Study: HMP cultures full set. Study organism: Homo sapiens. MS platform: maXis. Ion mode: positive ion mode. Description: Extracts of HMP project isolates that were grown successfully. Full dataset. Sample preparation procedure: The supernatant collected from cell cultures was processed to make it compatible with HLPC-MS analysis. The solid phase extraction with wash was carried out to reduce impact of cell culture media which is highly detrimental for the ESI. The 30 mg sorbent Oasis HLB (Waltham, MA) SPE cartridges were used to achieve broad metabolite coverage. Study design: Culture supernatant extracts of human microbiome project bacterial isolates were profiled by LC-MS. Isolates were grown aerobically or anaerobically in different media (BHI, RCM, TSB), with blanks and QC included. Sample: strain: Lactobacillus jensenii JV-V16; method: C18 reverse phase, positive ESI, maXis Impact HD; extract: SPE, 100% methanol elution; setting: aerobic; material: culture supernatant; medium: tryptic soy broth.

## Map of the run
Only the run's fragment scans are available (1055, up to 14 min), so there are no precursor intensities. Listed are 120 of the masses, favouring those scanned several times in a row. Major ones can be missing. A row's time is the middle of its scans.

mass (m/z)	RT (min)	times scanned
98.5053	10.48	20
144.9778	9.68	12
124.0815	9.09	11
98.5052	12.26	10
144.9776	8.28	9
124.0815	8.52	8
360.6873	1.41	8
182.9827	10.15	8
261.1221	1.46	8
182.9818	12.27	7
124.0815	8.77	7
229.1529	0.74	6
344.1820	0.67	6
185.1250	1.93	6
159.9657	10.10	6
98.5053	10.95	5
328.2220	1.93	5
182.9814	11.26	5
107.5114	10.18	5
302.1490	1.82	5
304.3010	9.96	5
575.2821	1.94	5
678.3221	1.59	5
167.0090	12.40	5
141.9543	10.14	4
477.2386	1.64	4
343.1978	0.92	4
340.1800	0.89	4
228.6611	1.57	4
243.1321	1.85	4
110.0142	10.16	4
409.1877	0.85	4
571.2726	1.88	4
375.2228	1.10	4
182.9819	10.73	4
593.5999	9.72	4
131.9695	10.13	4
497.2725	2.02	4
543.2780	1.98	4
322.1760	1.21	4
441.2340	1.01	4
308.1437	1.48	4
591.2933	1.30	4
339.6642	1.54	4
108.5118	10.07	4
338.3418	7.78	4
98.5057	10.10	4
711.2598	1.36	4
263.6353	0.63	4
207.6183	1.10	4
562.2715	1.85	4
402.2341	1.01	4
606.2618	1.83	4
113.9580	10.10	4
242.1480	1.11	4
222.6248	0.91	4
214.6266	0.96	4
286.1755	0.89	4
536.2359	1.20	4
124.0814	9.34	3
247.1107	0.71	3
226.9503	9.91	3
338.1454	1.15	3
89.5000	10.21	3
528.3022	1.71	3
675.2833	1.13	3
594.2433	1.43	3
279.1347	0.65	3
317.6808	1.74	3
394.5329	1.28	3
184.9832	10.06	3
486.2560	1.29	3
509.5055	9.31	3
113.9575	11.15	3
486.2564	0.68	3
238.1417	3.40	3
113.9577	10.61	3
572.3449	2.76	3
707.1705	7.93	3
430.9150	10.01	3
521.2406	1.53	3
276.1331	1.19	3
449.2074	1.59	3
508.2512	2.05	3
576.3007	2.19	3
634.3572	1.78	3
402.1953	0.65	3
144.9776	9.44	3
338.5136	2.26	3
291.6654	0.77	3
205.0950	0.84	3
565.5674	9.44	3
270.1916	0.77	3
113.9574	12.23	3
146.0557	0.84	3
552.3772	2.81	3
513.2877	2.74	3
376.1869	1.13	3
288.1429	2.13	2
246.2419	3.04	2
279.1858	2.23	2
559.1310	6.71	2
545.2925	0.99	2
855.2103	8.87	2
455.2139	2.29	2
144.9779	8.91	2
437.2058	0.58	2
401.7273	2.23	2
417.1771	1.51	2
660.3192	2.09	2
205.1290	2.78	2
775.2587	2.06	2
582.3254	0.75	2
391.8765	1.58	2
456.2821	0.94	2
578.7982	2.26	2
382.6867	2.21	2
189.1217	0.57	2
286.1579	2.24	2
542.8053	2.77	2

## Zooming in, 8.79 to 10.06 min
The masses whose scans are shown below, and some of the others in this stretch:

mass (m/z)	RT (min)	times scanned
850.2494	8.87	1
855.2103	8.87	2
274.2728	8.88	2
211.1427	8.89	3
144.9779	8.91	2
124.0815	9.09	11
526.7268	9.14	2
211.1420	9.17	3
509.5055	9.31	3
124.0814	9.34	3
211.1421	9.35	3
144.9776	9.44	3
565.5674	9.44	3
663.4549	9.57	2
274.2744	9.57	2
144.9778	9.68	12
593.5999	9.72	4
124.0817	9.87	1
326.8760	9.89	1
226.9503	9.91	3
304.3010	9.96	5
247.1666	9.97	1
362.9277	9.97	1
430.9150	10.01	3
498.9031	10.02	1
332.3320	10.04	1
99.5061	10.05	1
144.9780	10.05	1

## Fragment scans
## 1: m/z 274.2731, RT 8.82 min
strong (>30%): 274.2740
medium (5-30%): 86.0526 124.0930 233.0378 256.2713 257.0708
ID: Tentative composition C16H36NO2+.

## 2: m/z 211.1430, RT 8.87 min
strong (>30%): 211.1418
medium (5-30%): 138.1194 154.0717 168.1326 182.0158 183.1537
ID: Tentative composition C11H19N2O2+.

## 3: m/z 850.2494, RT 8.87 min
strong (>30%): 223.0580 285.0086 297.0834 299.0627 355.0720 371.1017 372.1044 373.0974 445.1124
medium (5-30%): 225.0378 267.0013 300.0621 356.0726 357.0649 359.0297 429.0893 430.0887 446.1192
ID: Likely siloxane background ion. Estimated probability 0.95.

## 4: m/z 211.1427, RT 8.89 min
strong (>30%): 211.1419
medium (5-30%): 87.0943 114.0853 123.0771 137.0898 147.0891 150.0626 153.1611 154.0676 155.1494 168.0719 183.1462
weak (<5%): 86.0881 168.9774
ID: Tentative composition C11H19N2O2+. This scan alone may not settle the call.

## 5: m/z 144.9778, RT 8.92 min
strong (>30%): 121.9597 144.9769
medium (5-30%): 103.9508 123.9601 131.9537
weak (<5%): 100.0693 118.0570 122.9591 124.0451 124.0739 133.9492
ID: Likely inorganic or metal-containing ion. This scan alone may not settle the call. Estimated probability 0.64.

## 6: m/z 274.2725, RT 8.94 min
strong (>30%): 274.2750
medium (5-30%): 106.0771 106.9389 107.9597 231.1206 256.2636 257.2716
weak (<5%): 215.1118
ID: Tentative composition C16H36NO2+. This scan alone may not settle the call.

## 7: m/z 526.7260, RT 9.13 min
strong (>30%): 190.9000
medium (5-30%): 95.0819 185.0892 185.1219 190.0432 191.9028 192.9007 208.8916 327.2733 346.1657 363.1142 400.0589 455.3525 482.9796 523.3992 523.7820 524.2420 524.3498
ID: Likely inorganic or metal-containing ion. This scan alone may not settle the call. Estimated probability 0.69.

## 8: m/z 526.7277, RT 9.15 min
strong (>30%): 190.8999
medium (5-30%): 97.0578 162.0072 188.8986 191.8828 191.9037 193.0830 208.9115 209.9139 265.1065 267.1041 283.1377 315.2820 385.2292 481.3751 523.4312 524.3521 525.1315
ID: Likely inorganic or metal-containing ion. This scan alone may not settle the call. Estimated probability 0.74.

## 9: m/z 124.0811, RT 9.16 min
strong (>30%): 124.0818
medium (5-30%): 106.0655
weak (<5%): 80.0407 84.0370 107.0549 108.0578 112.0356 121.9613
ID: Mass differences fit NH3 to 107.0549.

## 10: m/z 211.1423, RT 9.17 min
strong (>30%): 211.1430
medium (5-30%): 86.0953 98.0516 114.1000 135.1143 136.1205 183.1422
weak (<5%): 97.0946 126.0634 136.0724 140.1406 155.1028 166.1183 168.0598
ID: Composition C11H19N2O2+; not identified further. This scan alone may not settle the call.

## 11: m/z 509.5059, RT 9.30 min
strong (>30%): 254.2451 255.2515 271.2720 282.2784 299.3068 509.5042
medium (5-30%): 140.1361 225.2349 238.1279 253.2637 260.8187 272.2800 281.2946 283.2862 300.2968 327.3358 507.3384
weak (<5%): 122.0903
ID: [M+H]+ of C32H64N2O2; probably N-[2-(tetradecanoylamino)ethyl]hexadecanamide, CCCCCCCCCCCCCCCC(=O)NCCNC(=O)CCCCCCCCCCCCC or a near isomer. Estimated probability 0.75.
Assigned peaks:
253.2637: C16H33N2+
254.2451: C16H32NO+
271.2720: C16H35N2O+
281.2946: C18H37N2+
282.2784: C18H36NO+
299.3068: C18H39N2O+
327.3358: C20H43N2O+ (loss of C12H22O)
509.5042: C32H65N2O2+ precursor

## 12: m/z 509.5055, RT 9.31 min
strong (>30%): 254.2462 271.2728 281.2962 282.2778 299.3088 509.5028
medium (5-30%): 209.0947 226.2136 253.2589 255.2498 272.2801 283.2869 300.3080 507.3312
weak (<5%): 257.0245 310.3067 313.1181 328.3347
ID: Ion C32H65N2O2+, likely [M+H]+ of C32H64N2O2; structure open. Estimated probability 0.92.
Chance of each structure for C32H64N2O2 [M+H]+:
0.50 N-[2-(tetradecanoylamino)ethyl]hexadecanamide, CCCCCCCCCCCCCCCC(=O)NCCNC(=O)CCCCCCCCCCCCC
0.50 something else
Assigned peaks:
254.2462: C16H32NO+
271.2728: C16H35N2O+
281.2962: C18H37N2+
282.2778: C18H36NO+
509.5028: C32H65N2O2+ precursor

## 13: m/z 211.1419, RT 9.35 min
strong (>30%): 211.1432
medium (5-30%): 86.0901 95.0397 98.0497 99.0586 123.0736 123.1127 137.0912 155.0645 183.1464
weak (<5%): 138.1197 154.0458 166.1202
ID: Mass differences fit CO to 183.1464, CH3NO to 166.1202.

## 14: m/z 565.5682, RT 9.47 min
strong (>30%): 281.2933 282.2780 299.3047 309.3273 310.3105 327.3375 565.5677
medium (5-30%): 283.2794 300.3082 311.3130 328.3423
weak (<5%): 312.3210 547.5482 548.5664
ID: [M+H]+ of C36H72N2O2; probably N-[2-(hexadecanoylamino)ethyl]octadecanamide, CCCCCCCCCCCCCCCCCC(=O)NCCNC(=O)CCCCCCCCCCCCCCC or a near isomer. Estimated probability 0.73.
Assigned peaks:
281.2933: C18H37N2+
282.2780: C18H36NO+
299.3047: C18H39N2O+
309.3273: C20H41N2+
310.3105: C20H40NO+
327.3375: C20H43N2O+
565.5677: C36H73N2O2+ precursor

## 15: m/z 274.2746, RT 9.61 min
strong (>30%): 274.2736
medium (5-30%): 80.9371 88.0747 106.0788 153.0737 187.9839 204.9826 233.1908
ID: Tentative composition C16H36NO2+.

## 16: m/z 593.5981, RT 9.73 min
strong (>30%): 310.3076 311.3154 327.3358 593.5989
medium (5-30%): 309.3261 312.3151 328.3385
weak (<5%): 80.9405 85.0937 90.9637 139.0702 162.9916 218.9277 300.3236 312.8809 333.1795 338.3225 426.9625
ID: [M+H]+ of C38H76N2O2; probably CCCCCCCCCCCCCCCCCC(=O)NCCNC(=O)CCCCCCCCCCCCCCCCC or a near isomer. Estimated probability 0.73.
Assigned peaks:
309.3261: C20H41N2+
310.3076: C20H40NO+
327.3358: C20H43N2O+
593.5989: C38H77N2O2+ precursor

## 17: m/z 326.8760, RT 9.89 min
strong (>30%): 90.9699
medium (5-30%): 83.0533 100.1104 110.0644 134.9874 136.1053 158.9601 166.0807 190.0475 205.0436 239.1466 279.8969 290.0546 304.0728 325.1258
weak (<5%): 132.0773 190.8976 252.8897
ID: Reads as salt cluster ion (C2H6O6Cl2Na4K+). This scan alone may not settle the call. Estimated probability 0.95.

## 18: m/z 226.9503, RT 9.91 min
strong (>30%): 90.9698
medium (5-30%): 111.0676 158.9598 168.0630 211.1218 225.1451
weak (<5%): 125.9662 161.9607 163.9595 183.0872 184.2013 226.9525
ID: Likely salt cluster ion. Estimated probability 0.80.

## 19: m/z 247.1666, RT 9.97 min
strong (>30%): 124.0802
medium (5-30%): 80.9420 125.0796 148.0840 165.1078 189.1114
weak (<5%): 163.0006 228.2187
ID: Tentative composition C12H19N6+. This scan alone may not settle the call. Some main peaks are unassigned, so the spectrum may be mixed.

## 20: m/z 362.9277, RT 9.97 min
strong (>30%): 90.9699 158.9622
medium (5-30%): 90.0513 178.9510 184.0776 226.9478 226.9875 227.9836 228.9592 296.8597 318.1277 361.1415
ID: Likely salt cluster ion. This scan alone may not settle the call. Estimated probability 0.73.

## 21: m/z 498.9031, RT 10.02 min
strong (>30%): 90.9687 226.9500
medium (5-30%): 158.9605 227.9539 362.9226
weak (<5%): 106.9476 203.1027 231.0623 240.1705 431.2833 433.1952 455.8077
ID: Likely salt cluster ion. Estimated probability 0.80.

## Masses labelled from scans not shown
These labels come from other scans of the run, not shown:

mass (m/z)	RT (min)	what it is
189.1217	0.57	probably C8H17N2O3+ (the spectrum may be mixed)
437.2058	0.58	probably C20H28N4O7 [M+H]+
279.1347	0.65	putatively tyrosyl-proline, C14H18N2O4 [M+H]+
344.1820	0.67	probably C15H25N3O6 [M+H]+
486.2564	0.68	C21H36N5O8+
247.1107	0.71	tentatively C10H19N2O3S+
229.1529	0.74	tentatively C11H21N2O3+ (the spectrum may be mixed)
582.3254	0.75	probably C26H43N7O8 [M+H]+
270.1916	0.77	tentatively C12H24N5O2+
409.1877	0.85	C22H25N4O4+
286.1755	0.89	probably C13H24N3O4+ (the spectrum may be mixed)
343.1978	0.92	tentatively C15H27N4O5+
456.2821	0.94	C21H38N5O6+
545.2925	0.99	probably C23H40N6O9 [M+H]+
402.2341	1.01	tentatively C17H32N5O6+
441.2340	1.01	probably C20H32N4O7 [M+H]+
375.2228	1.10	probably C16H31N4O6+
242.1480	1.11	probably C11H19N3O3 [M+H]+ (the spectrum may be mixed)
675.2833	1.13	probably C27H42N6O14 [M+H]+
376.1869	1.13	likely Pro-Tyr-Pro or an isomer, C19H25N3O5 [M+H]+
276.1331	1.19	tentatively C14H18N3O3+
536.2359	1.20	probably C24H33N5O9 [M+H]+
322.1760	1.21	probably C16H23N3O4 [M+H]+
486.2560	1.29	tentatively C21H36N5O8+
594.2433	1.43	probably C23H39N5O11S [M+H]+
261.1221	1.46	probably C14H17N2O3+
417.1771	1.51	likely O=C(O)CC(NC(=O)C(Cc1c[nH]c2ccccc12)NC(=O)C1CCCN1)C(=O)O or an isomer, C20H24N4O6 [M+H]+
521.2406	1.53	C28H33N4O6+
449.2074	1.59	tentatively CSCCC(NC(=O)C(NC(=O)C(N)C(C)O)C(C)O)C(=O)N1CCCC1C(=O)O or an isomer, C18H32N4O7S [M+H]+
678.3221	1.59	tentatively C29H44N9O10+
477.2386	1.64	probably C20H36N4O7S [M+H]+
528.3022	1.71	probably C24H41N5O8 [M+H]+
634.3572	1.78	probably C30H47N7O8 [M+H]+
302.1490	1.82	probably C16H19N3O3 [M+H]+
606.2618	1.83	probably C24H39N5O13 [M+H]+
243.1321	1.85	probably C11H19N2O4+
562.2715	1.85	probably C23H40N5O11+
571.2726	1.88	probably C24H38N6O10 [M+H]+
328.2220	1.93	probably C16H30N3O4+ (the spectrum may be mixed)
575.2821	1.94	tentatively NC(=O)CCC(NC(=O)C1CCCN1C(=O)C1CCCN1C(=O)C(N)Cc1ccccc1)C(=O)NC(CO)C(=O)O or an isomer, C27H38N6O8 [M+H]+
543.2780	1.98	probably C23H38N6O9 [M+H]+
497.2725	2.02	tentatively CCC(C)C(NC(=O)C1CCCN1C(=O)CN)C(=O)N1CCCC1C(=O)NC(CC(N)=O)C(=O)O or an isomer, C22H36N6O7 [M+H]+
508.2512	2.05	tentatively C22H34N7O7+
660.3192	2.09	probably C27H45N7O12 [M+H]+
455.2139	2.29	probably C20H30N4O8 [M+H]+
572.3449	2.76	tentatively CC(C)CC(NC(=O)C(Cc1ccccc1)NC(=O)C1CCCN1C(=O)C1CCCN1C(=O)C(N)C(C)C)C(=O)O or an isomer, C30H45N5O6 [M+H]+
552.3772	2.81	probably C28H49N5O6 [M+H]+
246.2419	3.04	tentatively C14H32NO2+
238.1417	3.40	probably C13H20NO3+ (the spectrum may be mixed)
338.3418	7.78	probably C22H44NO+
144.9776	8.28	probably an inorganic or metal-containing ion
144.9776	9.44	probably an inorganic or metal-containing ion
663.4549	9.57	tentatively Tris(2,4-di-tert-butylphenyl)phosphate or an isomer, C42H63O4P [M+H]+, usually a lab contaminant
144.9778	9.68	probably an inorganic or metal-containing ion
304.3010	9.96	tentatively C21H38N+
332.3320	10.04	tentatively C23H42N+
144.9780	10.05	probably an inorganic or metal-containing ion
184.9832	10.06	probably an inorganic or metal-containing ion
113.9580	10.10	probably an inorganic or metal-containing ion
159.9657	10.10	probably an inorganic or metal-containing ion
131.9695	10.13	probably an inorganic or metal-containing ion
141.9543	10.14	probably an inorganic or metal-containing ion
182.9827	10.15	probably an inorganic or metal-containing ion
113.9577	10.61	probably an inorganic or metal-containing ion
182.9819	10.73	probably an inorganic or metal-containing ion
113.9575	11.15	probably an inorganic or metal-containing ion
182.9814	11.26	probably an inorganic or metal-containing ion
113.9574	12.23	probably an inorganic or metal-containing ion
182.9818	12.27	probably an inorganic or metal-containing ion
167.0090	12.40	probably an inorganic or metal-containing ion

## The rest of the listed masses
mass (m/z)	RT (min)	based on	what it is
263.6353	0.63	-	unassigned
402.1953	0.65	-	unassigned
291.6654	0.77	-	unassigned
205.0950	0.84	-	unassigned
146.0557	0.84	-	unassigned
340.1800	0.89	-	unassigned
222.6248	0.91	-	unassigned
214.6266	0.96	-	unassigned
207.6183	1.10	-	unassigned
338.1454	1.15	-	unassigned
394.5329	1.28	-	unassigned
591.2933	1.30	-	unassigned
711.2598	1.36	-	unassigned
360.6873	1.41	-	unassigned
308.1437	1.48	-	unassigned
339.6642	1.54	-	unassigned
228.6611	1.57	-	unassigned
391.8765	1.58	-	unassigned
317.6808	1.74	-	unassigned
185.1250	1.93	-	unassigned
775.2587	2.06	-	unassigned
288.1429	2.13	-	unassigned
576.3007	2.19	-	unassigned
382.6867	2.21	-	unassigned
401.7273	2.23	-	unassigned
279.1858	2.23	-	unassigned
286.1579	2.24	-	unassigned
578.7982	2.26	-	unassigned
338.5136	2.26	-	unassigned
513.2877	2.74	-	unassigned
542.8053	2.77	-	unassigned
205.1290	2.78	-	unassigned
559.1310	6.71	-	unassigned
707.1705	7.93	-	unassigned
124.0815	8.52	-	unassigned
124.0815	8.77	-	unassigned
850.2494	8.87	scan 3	probably a siloxane background ion
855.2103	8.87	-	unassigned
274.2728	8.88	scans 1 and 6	tentatively C16H36NO2+
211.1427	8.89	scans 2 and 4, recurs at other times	tentatively C11H19N2O2+ (perhaps background, or a peak's tail)
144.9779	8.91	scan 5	probably an inorganic or metal-containing ion
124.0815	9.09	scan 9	unassigned
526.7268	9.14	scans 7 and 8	probably an inorganic or metal-containing ion
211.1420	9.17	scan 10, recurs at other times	probably C11H19N2O2+ (perhaps background, or a peak's tail)
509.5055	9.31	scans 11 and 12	likely N-[2-(tetradecanoylamino)ethyl]hexadecanamide or an isomer, C32H64N2O2 [M+H]+, usually a lab contaminant
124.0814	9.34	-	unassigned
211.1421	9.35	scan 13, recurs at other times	unassigned (perhaps background, or a peak's tail)
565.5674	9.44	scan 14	likely N-[2-(hexadecanoylamino)ethyl]octadecanamide or an isomer, C36H72N2O2 [M+H]+, usually a lab contaminant
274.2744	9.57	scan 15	tentatively C16H36NO2+
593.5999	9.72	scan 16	likely CCCCCCCCCCCCCCCCCC(=O)NCCNC(=O)CCCCCCCCCCCCCCCCC or an isomer, C38H76N2O2 [M+H]+, usually a lab contaminant
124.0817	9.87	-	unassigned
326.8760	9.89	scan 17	probably a salt cluster ion
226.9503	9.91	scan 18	probably a salt cluster ion
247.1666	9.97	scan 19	tentatively C12H19N6+ (the spectrum may be mixed)
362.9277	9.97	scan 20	probably a salt cluster ion
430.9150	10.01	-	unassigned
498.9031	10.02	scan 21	probably a salt cluster ion
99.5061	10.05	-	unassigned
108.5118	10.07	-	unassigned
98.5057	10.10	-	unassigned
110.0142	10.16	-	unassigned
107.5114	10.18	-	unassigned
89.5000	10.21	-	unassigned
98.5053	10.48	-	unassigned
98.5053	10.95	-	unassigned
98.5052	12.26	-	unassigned